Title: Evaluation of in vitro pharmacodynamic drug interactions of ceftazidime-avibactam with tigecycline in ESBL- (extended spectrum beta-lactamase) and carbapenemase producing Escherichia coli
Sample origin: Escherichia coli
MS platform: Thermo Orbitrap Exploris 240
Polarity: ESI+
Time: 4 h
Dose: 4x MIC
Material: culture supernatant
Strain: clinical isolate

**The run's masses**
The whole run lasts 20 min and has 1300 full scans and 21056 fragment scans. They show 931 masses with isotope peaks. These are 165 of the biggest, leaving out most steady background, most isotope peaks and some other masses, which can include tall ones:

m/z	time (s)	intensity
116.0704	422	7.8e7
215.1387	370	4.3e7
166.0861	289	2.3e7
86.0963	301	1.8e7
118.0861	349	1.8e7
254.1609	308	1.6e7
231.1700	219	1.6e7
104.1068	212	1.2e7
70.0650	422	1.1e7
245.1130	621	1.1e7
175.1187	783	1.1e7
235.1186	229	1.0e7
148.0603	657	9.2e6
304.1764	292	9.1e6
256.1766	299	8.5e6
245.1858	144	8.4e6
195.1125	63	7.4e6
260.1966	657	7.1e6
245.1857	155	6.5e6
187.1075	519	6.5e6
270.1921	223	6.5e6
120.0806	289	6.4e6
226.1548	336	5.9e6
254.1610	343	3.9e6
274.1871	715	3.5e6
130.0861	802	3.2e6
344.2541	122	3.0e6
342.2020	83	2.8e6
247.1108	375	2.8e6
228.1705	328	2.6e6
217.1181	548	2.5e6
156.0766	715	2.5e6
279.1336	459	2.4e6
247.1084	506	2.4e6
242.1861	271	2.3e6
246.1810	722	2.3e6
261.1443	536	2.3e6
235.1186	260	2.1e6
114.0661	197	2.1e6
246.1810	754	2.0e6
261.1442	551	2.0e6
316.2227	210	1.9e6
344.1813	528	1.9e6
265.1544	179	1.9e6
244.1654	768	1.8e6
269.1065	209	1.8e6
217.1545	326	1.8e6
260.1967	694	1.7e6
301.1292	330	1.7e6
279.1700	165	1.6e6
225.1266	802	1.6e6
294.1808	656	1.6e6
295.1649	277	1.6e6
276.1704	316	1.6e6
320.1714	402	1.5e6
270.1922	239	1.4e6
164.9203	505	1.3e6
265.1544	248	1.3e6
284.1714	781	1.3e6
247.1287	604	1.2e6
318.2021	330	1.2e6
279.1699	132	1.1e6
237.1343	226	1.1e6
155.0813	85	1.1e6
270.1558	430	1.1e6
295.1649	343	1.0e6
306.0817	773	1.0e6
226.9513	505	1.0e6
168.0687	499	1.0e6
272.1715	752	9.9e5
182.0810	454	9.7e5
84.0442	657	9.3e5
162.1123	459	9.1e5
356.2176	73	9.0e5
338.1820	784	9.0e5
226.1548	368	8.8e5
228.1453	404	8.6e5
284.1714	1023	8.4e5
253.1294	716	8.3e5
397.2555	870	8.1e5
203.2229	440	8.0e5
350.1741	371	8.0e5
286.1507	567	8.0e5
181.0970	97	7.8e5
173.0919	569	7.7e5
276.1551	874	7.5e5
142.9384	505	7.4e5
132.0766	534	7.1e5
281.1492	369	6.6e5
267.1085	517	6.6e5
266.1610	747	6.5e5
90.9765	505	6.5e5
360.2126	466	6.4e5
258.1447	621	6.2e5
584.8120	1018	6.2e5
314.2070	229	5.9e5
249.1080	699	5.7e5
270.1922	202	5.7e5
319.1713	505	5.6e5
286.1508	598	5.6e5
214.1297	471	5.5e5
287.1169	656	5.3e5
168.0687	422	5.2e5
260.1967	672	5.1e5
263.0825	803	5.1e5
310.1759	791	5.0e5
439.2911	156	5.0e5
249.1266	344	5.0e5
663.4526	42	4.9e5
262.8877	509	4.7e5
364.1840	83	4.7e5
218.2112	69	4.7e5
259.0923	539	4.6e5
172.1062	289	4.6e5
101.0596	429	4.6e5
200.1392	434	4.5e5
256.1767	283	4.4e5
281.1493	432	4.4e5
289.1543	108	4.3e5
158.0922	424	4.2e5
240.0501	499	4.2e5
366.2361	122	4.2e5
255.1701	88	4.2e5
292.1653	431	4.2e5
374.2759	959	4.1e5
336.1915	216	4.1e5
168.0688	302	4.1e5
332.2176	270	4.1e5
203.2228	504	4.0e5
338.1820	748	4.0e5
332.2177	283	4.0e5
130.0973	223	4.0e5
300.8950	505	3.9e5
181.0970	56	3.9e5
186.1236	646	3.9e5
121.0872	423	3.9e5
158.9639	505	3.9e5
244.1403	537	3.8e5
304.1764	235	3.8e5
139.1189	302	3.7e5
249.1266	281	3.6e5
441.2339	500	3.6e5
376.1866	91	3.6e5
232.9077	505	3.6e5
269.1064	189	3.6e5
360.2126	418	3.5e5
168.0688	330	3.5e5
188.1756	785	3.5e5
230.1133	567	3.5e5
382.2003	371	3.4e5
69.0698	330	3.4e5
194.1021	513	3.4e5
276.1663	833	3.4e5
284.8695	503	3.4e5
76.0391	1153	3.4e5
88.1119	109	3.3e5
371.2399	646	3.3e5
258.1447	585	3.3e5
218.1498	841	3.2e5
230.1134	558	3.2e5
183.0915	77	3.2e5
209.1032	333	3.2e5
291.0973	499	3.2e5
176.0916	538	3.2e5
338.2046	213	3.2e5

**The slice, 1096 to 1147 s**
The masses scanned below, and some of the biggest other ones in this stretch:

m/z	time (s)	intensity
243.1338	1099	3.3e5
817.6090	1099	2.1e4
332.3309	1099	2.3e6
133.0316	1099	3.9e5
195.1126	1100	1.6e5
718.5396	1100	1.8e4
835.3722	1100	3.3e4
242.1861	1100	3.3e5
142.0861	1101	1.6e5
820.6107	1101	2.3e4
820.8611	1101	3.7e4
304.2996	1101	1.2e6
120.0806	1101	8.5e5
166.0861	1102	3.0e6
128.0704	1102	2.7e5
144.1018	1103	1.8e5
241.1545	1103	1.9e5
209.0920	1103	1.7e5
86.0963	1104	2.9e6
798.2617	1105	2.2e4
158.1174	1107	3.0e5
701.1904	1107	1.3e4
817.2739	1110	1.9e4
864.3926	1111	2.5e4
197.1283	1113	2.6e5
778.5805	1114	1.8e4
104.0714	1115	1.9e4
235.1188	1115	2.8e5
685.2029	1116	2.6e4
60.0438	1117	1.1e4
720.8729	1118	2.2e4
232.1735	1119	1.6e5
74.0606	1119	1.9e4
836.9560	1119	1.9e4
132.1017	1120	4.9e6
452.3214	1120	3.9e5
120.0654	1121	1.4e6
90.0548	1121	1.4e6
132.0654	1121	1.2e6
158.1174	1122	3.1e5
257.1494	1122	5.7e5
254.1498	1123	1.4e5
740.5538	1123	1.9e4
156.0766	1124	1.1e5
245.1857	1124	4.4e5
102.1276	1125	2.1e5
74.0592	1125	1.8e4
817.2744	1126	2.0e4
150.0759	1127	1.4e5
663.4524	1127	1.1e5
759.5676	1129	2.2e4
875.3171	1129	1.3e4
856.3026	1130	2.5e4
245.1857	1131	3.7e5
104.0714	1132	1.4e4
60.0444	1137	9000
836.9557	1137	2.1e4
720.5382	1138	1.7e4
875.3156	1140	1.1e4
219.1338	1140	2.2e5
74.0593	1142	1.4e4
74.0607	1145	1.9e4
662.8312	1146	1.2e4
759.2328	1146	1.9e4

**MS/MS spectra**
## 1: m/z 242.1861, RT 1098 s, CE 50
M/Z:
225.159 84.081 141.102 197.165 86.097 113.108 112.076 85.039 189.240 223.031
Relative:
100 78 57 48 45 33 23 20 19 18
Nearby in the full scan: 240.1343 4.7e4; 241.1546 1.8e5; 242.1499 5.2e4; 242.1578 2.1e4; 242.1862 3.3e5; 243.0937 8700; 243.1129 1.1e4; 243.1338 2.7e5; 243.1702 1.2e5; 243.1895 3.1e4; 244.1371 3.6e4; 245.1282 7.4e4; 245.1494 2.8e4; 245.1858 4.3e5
Likely formula C12H23N3O2 ([M+H]+, ion C12H24N3O2+).
Structure candidates for C12H23N3O2 [M+H]+, most likely first:
34% 3-(4-aminobutyl)-6-(2-methylpropyl)piperazine-2,5-dione, CC(C)CC1NC(=O)C(CCCCN)NC1=O
12% 3-(4-aminobutyl)-6-[(2S)-butan-2-yl]piperazine-2,5-dione, CCC(C)C1NC(=O)C(CCCCN)NC1=O (in silico)
54% not listed
Fragment ions:
84.081: C5H10N+
85.039: C3H5N2O+
86.097: C5H12N+
112.076: C6H10NO+
113.108: C6H13N2+
141.102: C7H13N2O+
197.165: C11H21N2O+ (loss of CH3NO)
225.159: C12H21N2O2+ (loss of NH3)

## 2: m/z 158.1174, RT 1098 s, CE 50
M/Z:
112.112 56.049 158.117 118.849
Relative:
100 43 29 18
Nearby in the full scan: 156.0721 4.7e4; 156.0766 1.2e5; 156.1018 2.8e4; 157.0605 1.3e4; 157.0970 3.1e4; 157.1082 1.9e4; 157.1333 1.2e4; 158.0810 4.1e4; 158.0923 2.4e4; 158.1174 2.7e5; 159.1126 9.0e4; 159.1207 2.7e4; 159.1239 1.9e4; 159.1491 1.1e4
Ion formula C8H16NO2+; adduct and structure open. Likely class: Carboxylic acids and derivatives.
Fragment ions:
56.049: C3H6N+
112.112: C7H14N+ (loss of CH2O2)
158.117: C8H16NO2+ precursor

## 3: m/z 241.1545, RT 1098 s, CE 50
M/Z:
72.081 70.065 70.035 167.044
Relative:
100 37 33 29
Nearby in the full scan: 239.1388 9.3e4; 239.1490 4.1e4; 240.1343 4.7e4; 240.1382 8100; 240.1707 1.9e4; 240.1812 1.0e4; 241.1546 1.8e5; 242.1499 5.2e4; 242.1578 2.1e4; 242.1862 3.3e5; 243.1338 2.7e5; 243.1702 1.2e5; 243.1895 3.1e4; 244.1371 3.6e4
Ion formula C12H21N2O3+; adduct and structure open.
Fragment ions:
70.065: C4H8N+
72.081: C4H10N+

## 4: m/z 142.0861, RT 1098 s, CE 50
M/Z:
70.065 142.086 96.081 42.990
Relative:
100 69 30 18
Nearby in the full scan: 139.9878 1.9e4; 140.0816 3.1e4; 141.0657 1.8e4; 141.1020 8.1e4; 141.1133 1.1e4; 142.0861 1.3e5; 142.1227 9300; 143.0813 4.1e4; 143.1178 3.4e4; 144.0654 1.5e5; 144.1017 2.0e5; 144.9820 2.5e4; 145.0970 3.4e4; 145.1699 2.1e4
Ion formula C7H12NO2+; adduct and structure open.
Fragment ions:
70.065: C4H8N+ (loss of C3H4O2)
96.081: C6H10N+ (loss of CH2O2)
142.086: C7H12NO2+ precursor

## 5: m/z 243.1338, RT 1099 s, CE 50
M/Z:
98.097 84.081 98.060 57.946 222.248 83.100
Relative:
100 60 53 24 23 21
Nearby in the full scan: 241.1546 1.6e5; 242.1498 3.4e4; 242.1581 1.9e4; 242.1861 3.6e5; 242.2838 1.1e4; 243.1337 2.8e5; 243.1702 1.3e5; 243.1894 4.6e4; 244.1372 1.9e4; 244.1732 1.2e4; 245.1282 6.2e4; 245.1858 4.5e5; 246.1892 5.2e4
Ion formula C11H19N2O4+; adduct and structure open.
Fragment ions:
84.081: C5H10N+
98.060: C5H8NO+
98.097: C6H12N+

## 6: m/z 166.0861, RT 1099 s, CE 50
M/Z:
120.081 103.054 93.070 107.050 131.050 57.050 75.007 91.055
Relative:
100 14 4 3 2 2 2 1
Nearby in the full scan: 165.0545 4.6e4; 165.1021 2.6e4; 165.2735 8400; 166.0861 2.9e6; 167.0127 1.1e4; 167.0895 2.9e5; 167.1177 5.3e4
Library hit: Phenylalanine; C9H11NO2; [M+H]+; NC(Cc1ccccc1)C(=O)O. Belongs to Carboxylic acids and derivatives.
Fragment ions:
91.055: C7H7+ (loss of C2H5NO2)
93.070: C7H9+ (loss of C2H3NO2)
103.054: C8H7+ (loss of CH5NO2)
107.050: C7H7O+ (loss of C2H5NO)
120.081: C8H10N+ (loss of CH2O2)
131.050: C9H7O+ (loss of H2O + NH3)

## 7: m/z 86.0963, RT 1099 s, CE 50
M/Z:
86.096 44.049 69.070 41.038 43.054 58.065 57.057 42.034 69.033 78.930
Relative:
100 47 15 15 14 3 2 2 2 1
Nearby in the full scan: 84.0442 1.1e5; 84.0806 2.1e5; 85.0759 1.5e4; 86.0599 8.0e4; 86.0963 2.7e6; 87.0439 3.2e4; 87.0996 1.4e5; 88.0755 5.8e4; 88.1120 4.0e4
Ion formula C5H12N+; adduct and structure open. May be an in-source fragment.
Fragment ions:
41.038: C3H5+ (loss of C2H7N)
42.034: C2H4N+ (loss of C3H8)
43.054: C3H7+ (loss of C2H5N)
44.049: C2H6N+ (loss of C3H6)
58.065: C3H8N+ (loss of C2H4)
69.070: C5H9+ (loss of NH3)
86.096: C5H12N+ precursor

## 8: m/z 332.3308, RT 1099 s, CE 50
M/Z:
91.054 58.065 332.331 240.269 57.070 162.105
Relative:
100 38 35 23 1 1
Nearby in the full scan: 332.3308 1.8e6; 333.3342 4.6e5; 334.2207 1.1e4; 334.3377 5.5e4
Ion formula C23H42N+; adduct and structure open. Likely class: Benzene and substituted derivatives.
Fragment ions:
58.065: C3H8N+
91.054: C7H7+
240.269: C16H34N+ (loss of C7H8)
332.331: C23H42N+ precursor

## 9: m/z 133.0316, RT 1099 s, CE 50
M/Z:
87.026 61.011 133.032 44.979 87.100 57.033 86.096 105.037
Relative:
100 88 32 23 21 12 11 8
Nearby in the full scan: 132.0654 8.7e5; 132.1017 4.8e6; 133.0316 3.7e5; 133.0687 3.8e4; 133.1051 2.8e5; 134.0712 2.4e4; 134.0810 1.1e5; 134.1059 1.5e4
Precursor ion composition C5H9O2S+; no structure assigned.
Fragment ions:
44.979: CHS+ (loss of C4H8O2)
57.033: C3H5O+ (loss of C2H4OS)
61.011: C2H5S+ (loss of C3H4O2)
87.026: C4H7S+ (loss of CH2O2)
105.037: C4H9OS+ (loss of CO)
133.032: C5H9O2S+ precursor

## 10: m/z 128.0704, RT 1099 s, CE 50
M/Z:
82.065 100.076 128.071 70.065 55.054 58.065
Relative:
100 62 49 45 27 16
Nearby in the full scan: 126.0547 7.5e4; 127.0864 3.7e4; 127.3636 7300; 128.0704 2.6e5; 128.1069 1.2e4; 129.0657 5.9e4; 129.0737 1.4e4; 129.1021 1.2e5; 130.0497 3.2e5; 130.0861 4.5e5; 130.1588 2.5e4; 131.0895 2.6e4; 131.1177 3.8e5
Likely formula C6H9NO2 ([M+H]+, ion C6H10NO2+).
Fragment ions:
55.054: C4H7+ (loss of C2H3NO2)
58.065: C3H8N+ (loss of C3H2O2)
70.065: C4H8N+ (loss of C2H2O2)
82.065: C5H8N+ (loss of CH2O2)
100.076: C5H10NO+ (loss of CO)
128.071: C6H10NO2+ precursor

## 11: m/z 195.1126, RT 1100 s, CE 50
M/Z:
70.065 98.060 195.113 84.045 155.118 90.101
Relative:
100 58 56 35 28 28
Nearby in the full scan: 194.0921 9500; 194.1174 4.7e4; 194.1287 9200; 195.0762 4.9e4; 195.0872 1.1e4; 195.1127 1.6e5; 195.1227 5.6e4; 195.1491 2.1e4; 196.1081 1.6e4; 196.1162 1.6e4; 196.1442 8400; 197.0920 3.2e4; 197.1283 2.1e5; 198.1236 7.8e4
Ion formula C10H15N2O2+; adduct and structure open.
Fragment ions:
70.065: C4H8N+
84.045: C4H6NO+
98.060: C5H8NO+ (loss of C5H7NO)
195.113: C10H15N2O2+ precursor

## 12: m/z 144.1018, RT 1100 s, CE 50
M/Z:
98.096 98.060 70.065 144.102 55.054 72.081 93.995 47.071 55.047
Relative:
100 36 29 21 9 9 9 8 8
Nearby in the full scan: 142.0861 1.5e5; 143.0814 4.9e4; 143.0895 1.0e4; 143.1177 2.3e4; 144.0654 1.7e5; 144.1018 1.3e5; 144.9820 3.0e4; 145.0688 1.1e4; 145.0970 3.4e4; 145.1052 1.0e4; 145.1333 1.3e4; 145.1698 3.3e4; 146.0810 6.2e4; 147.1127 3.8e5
Ion formula C7H14NO2+; adduct and structure open.
Fragment ions:
55.054: C4H7+ (loss of C3H7NO2)
70.065: C4H8N+ (loss of C3H6O2)
72.081: C4H10N+ (loss of C3H4O2)
98.060: C5H8NO+ (loss of C2H6O)
98.096: C6H12N+ (loss of CH2O2)
144.102: C7H14NO2+ precursor

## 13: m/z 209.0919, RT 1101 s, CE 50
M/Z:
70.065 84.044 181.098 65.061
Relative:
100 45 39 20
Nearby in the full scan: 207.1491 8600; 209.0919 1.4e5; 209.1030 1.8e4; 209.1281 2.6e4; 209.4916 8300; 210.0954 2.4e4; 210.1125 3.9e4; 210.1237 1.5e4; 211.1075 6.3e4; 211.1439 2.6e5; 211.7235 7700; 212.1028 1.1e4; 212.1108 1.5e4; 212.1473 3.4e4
Ion formula C10H13N2O3+; adduct and structure open. Likely class: Carboxylic acids and derivatives.
Structure candidates, most likely first:
21% 1,7-diazatricyclo[7.3.0.03,7]dodecane-2,6,8-trione, O=C1C2CCC(=O)N2C(=O)C2CCCN12 as [M+H]+
10% Cyclo(Pro-Glu), O=C(O)CCC1NC(=O)C2CCCN2C1=O as [M+H-H2O]+
6% PyroGlu-Pro, O=C1CCC(C(=O)N2CCCC2C(=O)O)N1 as [M+H-H2O]+
63% not listed
Fragment ions:
70.065: C4H8N+
84.044: C4H6NO+
181.098: C9H13N2O2+ (loss of CO)

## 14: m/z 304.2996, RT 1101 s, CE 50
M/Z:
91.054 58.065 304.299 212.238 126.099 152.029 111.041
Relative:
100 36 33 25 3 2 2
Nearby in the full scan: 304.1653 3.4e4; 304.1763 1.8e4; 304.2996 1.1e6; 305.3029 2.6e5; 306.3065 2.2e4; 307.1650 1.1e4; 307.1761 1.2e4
Ion formula C21H38N+; adduct and structure open. Likely class: Benzene and substituted derivatives.
Fragment ions:
58.065: C3H8N+
91.054: C7H7+
212.238: C14H30N+ (loss of C7H8)
304.299: C21H38N+ precursor

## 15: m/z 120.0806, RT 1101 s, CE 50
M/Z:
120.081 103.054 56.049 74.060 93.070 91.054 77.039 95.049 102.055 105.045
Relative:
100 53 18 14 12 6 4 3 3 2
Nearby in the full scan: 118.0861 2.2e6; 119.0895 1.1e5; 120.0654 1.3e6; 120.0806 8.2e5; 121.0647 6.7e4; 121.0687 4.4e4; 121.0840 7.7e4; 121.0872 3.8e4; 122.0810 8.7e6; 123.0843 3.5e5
Ion formula C8H10N+; adduct and structure open. May be an in-source fragment.
Fragment ions:
56.049: C3H6N+ (loss of C5H4)
77.039: C6H5+ (loss of C2H5N)
91.054: C7H7+ (loss of CH3N)
93.070: C7H9+ (loss of HCN)
103.054: C8H7+ (loss of NH3)
120.081: C8H10N+ precursor

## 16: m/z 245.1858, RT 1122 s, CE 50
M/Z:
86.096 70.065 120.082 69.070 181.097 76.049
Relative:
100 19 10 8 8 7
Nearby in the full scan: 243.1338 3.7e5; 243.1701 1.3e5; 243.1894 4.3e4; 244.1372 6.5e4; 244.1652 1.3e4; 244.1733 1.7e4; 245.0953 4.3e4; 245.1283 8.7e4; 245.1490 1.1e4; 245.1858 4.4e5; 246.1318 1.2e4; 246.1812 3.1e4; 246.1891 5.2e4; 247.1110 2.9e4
[M+H]+ of C12H24N2O3; a weak lead is H-Leu-Ile-OH, CCC(C)C(NC(=O)C(N)CC(C)C)C(=O)O or something close to it. Likely class: Carboxylic acids and derivatives.
Fragment ions:
69.070: C5H9+
70.065: C4H8N+
86.096: C5H12N+
120.082: C8H10N+

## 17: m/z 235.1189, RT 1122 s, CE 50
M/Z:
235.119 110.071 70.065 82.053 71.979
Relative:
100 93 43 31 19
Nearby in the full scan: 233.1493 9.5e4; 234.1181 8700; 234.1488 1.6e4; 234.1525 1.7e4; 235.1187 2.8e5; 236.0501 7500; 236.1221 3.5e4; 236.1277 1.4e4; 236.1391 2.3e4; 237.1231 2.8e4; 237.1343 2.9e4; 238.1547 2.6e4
[M+H]+ of C11H14N4O2, probably Cyclo(his-pro), O=C1C(Cc2cnc[nH]2)N=C(O)C2CCCN12. Likely class: Carboxylic acids and derivatives.
Structure candidates for C11H14N4O2 [M+H]+, most likely first:
73% Cyclo(his-pro), O=C1C(Cc2cnc[nH]2)N=C(O)C2CCCN12
27% not listed
Fragment ions:
70.065: C4H8N+ pyrrolinium (proline/pyrrolidine immonium)
110.071: C5H8N3+ histidine immonium
235.119: C11H15N4O2+ precursor

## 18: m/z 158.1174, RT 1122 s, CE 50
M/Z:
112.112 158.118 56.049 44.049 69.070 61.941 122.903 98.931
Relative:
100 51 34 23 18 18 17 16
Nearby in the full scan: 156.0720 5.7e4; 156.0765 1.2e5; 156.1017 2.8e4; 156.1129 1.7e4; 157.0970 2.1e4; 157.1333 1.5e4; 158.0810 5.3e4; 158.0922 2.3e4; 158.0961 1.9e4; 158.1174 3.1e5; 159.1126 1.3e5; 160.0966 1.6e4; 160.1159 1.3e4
Likely formula C8H15NO2 ([M+H]+, ion C8H16NO2+). Likely class: Carboxylic acids and derivatives.
Structure candidates for C8H15NO2 [M+H]+, most likely first:
18% 2-(ethenylamino)-4-methylpentanoic acid, C=CNC(CC(C)C)C(=O)O
9% 2-methyl-4-(2-methylpropyl)-1,3-oxazolidin-5-one, CC(C)CC1NC(C)OC1=O
6% 2-(pentylideneamino)propanoic acid, CCCCC=NC(C)C(=O)O
5% C=CNC(C(=O)O)C(C)CC (in silico)
62% not listed
Fragment ions:
44.049: C2H6N+
56.049: C3H6N+
69.070: C5H9+ (loss of C3H7NO2)
112.112: C7H14N+ (loss of CH2O2)
158.118: C8H16NO2+ precursor

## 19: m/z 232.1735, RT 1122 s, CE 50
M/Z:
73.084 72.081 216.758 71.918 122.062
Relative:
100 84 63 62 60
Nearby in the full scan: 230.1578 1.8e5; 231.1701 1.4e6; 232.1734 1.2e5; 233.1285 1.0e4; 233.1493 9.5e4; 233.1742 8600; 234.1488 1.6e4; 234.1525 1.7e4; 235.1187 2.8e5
Ion formula C11H23N2O3+; adduct and structure open. What was isolated is the M+1 isotope of that ion.

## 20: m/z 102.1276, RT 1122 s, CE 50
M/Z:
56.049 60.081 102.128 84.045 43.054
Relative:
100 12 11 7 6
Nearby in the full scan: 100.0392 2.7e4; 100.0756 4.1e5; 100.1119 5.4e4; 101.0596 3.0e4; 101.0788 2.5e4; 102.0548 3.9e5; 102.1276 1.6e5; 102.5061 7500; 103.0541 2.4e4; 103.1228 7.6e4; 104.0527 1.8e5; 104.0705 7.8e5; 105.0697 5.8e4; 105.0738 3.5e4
Likely formula C6H15N ([M+H]+, ion C6H16N+). The spectrum may be mixed.

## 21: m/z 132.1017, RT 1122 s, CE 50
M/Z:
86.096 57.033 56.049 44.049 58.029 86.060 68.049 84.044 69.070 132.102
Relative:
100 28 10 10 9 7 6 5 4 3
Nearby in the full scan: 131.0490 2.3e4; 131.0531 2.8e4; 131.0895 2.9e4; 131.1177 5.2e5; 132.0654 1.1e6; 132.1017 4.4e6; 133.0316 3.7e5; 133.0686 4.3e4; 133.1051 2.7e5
Likely Leucine, CC(C)CC(N)C(=O)O or a close isomer (C6H13NO2, [M+H]+). Likely class: Carboxylic acids and derivatives.
Fragment ions:
44.049: C2H6N+ (loss of C4H8O2)
56.049: C3H6N+ (loss of C3H8O2)
57.033: C3H5O+ (loss of C3H9NO)
58.029: C2H4NO+ (loss of C4H10O)
68.049: C4H6N+
69.070: C5H9+ (loss of CH5NO2)
84.044: C4H6NO+
86.060: C4H8NO+ (loss of C2H6O)
86.096: C5H12N+ (loss of CH2O2)
132.102: C6H14NO2+ precursor

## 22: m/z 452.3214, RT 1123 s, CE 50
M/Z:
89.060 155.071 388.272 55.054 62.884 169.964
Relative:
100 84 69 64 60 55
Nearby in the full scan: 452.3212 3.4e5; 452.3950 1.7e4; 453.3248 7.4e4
Likely Bis[2-(2-butoxyethoxy)ethyl] hexandioate, CCCCOCCOCCOC(=O)CCCCC(=O)OCCOCCOCCCC or a close isomer (C22H42O8, [M+NH4]+).
Structure candidates for C22H42O8 [M+NH4]+, most likely first:
41% Bis[2-(2-butoxyethoxy)ethyl] hexandioate, CCCCOCCOCCOC(=O)CCCCC(=O)OCCOCCOCCCC
4% bis[2-[2-(2-methylpropoxy)ethoxy]ethyl] hexanedioate, CC(C)COCCOCCOC(=O)CCCCC(=O)OCCOCCOCC(C)C
55% not listed
Fragment ions:
55.054: C4H7+
89.060: C4H9O2+
155.071: C8H11O3+

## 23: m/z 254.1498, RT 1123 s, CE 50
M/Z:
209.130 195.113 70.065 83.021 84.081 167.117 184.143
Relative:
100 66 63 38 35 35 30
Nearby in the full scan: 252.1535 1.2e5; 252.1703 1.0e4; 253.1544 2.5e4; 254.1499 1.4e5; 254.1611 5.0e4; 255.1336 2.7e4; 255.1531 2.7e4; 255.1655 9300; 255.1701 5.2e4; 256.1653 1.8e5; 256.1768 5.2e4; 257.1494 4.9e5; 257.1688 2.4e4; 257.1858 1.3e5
Tentative composition C12H20N3O3+. This scan alone may not settle the call.
Fragment ions:
70.065: C4H8N+
84.081: C5H10N+
167.117: C9H15N2O+ (loss of C3H5NO2)
195.113: C10H15N2O2+ (loss of C2H5NO)

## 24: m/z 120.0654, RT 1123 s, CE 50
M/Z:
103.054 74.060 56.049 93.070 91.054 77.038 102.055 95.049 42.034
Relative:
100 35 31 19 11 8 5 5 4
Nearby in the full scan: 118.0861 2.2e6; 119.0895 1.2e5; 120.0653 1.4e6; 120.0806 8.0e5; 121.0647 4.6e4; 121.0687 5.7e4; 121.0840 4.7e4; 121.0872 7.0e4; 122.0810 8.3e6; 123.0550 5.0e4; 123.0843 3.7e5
Ion formula C4H10NO3+; adduct and structure open.

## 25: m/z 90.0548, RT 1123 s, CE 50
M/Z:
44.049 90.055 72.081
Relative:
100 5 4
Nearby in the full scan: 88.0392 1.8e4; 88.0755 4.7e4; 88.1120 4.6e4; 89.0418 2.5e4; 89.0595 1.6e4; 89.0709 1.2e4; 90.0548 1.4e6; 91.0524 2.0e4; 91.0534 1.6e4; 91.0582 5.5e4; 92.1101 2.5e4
Tentatively Alanine, CC(N)C(=O)O (C3H7NO2, [M+H]+). Likely class: Carboxylic acids and derivatives.
Structure candidates for C3H7NO2 [M+H]+, most likely first:
51% Alanine, CC(N)C(=O)O
13% Sarcosine, CNCC(=O)O
36% not listed
Fragment ions:
44.049: C2H6N+ (loss of CH2O2)
90.055: C3H8NO2+ precursor

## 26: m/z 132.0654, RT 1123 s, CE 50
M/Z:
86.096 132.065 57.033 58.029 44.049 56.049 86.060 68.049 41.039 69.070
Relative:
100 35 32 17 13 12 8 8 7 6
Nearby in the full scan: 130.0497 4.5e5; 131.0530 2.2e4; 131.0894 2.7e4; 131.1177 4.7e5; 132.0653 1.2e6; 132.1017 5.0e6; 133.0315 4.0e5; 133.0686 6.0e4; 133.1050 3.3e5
Ion formula C5H10NO3+; adduct and structure open. The spectrum may be mixed.

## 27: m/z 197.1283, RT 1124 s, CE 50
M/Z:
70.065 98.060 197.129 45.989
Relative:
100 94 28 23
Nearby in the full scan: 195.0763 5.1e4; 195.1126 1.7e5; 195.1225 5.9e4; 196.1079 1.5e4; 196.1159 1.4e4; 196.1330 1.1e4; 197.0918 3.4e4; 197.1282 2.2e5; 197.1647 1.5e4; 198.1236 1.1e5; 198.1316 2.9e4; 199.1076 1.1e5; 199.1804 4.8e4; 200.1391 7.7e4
Likely formula C10H16N2O2 ([M+H]+, ion C10H17N2O2+).
Fragment ions:
70.065: C4H8N+
98.060: C5H8NO+ (loss of C5H9NO)
197.129: C10H17N2O2+ precursor

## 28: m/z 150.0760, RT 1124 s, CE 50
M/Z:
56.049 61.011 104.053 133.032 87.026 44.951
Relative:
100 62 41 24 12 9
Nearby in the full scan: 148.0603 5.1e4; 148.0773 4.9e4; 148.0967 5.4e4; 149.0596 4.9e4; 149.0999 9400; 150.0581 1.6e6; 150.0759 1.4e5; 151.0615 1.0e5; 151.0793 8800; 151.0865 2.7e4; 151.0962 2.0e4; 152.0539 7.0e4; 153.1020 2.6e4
Likely formula C5H11NO4 ([M+H]+, ion C5H12NO4+). Much of the strong signal is not assigned to this ion. The spectrum may be mixed.

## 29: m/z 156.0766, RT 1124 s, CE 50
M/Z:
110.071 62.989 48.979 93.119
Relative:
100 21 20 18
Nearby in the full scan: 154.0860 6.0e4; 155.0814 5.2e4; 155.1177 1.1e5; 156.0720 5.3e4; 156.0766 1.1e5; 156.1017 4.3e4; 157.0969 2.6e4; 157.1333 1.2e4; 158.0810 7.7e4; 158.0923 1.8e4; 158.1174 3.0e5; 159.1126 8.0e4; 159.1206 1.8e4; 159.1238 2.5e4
Likely formula C6H9N3O2 ([M+H]+, ion C6H10N3O2+).
Structure candidates for C6H9N3O2 [M+H]+, most likely first:
26% histidine, NC(Cc1c[nH]cn1)C(=O)O
3% Cc1ncc(N)n1CC(=O)O (in silico)
71% not listed
Fragment ions:
110.071: C5H8N3+ (loss of CH2O2)

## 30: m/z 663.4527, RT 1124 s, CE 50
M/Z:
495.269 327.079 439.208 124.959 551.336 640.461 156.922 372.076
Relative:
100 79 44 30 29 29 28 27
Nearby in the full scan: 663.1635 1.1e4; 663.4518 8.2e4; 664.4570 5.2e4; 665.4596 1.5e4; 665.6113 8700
Ion formula C42H64O4P+; adduct and structure open. This scan alone may not settle the call. Much of the strong signal is not assigned to this ion.

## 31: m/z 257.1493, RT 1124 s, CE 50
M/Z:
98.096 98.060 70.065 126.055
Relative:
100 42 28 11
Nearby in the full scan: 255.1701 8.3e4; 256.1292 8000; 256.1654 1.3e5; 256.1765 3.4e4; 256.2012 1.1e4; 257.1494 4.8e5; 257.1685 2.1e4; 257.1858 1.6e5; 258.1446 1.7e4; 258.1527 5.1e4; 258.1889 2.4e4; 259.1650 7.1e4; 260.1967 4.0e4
Likely formula C12H20N2O4 ([M+H]+, ion C12H21N2O4+). Likely class: Carboxylic acids and derivatives.
Fragment ions:
70.065: C4H8N+
98.060: C5H8NO+
98.096: C6H12N+
126.055: C6H8NO2+

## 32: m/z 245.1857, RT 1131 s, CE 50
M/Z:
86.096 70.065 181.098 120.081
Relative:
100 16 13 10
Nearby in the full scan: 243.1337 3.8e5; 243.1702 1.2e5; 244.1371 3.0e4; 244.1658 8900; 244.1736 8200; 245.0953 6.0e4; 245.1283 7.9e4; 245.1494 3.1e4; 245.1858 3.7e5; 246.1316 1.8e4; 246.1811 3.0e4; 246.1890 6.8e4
Likely formula C12H24N2O3 ([M+H]+, ion C12H25N2O3+). Likely class: Carboxylic acids and derivatives.
Fragment ions:
70.065: C4H8N+
86.096: C5H12N+
120.081: C8H10N+

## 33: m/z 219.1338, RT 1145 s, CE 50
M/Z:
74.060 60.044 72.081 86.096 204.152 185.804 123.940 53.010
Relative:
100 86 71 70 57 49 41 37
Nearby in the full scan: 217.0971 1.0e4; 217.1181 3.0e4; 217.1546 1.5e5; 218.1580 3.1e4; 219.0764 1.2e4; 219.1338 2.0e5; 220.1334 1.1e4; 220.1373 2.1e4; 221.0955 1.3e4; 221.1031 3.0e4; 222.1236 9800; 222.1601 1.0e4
Likely formula C9H18N2O4 ([M+H]+, ion C9H19N2O4+). Likely class: Carboxylic acids and derivatives.
Fragment ions:
60.044: C2H6NO+
72.081: C4H10N+
74.060: C3H8NO+
86.096: C5H12N+

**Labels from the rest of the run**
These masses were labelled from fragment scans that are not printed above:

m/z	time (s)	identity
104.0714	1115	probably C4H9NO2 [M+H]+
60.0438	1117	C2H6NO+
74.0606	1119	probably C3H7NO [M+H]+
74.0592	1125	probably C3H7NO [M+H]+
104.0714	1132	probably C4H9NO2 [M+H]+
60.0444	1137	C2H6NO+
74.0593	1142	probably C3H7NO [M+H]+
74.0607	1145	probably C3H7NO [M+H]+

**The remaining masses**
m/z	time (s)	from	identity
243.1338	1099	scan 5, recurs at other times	C11H19N2O4+ (perhaps background, or a peak's tail)
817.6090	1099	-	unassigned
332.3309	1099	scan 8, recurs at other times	C23H42N+ (perhaps background, or a peak's tail)
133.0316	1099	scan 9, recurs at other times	C5H9O2S+ (perhaps background, or a peak's tail)
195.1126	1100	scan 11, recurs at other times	C10H15N2O2+ (perhaps background, or a peak's tail)
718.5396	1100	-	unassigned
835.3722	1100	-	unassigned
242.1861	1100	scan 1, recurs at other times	probably C12H23N3O2 [M+H]+ (perhaps background, or a peak's tail)
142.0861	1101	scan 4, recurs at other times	C7H12NO2+ (perhaps background, or a peak's tail)
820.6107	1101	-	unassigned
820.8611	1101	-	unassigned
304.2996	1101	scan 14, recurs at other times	C21H38N+ (perhaps background, or a peak's tail)
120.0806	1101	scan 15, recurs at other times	C8H10N+ (perhaps background, or a peak's tail)
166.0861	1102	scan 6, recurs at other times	putatively Phenylalanine, C9H11NO2 [M+H]+ (perhaps background, or a peak's tail)
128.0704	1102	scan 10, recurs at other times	probably C6H9NO2 [M+H]+ (perhaps background, or a peak's tail)
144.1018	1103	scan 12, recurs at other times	C7H14NO2+ (perhaps background, or a peak's tail)
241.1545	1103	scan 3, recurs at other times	C12H21N2O3+ (perhaps background, or a peak's tail)
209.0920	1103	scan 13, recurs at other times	C10H13N2O3+ (perhaps background, or a peak's tail)
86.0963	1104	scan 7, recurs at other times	C5H12N+ (perhaps background, or a peak's tail)
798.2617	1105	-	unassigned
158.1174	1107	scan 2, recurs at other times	C8H16NO2+ (perhaps background, or a peak's tail)
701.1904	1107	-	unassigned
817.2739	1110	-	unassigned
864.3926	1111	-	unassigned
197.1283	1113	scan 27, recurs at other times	probably C10H16N2O2 [M+H]+ (perhaps background, or a peak's tail)
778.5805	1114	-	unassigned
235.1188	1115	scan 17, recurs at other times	likely Cyclo(his-pro), C11H14N4O2 [M+H]+ (perhaps background, or a peak's tail)
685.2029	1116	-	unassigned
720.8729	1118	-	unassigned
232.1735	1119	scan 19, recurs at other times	perhaps an isotope peak of C11H23N2O3+ (perhaps background, or a peak's tail)
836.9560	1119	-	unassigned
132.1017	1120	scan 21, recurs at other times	likely Leucine or an isomer, C6H13NO2 [M+H]+ (perhaps background, or a peak's tail)
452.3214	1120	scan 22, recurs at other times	likely Bis[2-(2-butoxyethoxy)ethyl] hexandioate or an isomer, C22H42O8 [M+NH4]+, usually a lab contaminant (perhaps background, or a peak's tail)
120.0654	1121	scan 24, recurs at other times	probably C4H10NO3+ (perhaps background, or a peak's tail)
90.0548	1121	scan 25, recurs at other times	tentatively Alanine, C3H7NO2 [M+H]+ (perhaps background, or a peak's tail)
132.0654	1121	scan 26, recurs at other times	probably C5H10NO3+ (the spectrum may be mixed) (perhaps background, or a peak's tail)
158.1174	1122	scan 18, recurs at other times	probably C8H15NO2 [M+H]+ (perhaps background, or a peak's tail)
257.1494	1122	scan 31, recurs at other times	probably C12H20N2O4 [M+H]+ (perhaps background, or a peak's tail)
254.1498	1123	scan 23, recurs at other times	tentatively C12H20N3O3+ (perhaps background, or a peak's tail)
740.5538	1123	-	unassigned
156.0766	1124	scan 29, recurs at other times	probably C6H9N3O2 [M+H]+ (perhaps background, or a peak's tail)
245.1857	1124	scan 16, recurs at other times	tentatively H-Leu-Ile-OH or an isomer, C12H24N2O3 [M+H]+ (perhaps background, or a peak's tail)
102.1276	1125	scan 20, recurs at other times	probably C6H15N [M+H]+ (the spectrum may be mixed) (perhaps background, or a peak's tail)
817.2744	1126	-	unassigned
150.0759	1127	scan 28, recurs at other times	probably C5H11NO4 [M+H]+ (the spectrum may be mixed) (perhaps background, or a peak's tail)
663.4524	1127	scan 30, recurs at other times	probably C42H64O4P+ (the spectrum may be mixed) (perhaps background, or a peak's tail)
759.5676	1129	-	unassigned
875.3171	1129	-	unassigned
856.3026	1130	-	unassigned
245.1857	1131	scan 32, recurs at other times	probably C12H24N2O3 [M+H]+ (perhaps background, or a peak's tail)
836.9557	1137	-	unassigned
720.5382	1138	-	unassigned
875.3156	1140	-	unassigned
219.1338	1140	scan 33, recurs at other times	probably C9H18N2O4 [M+H]+ (perhaps background, or a peak's tail)
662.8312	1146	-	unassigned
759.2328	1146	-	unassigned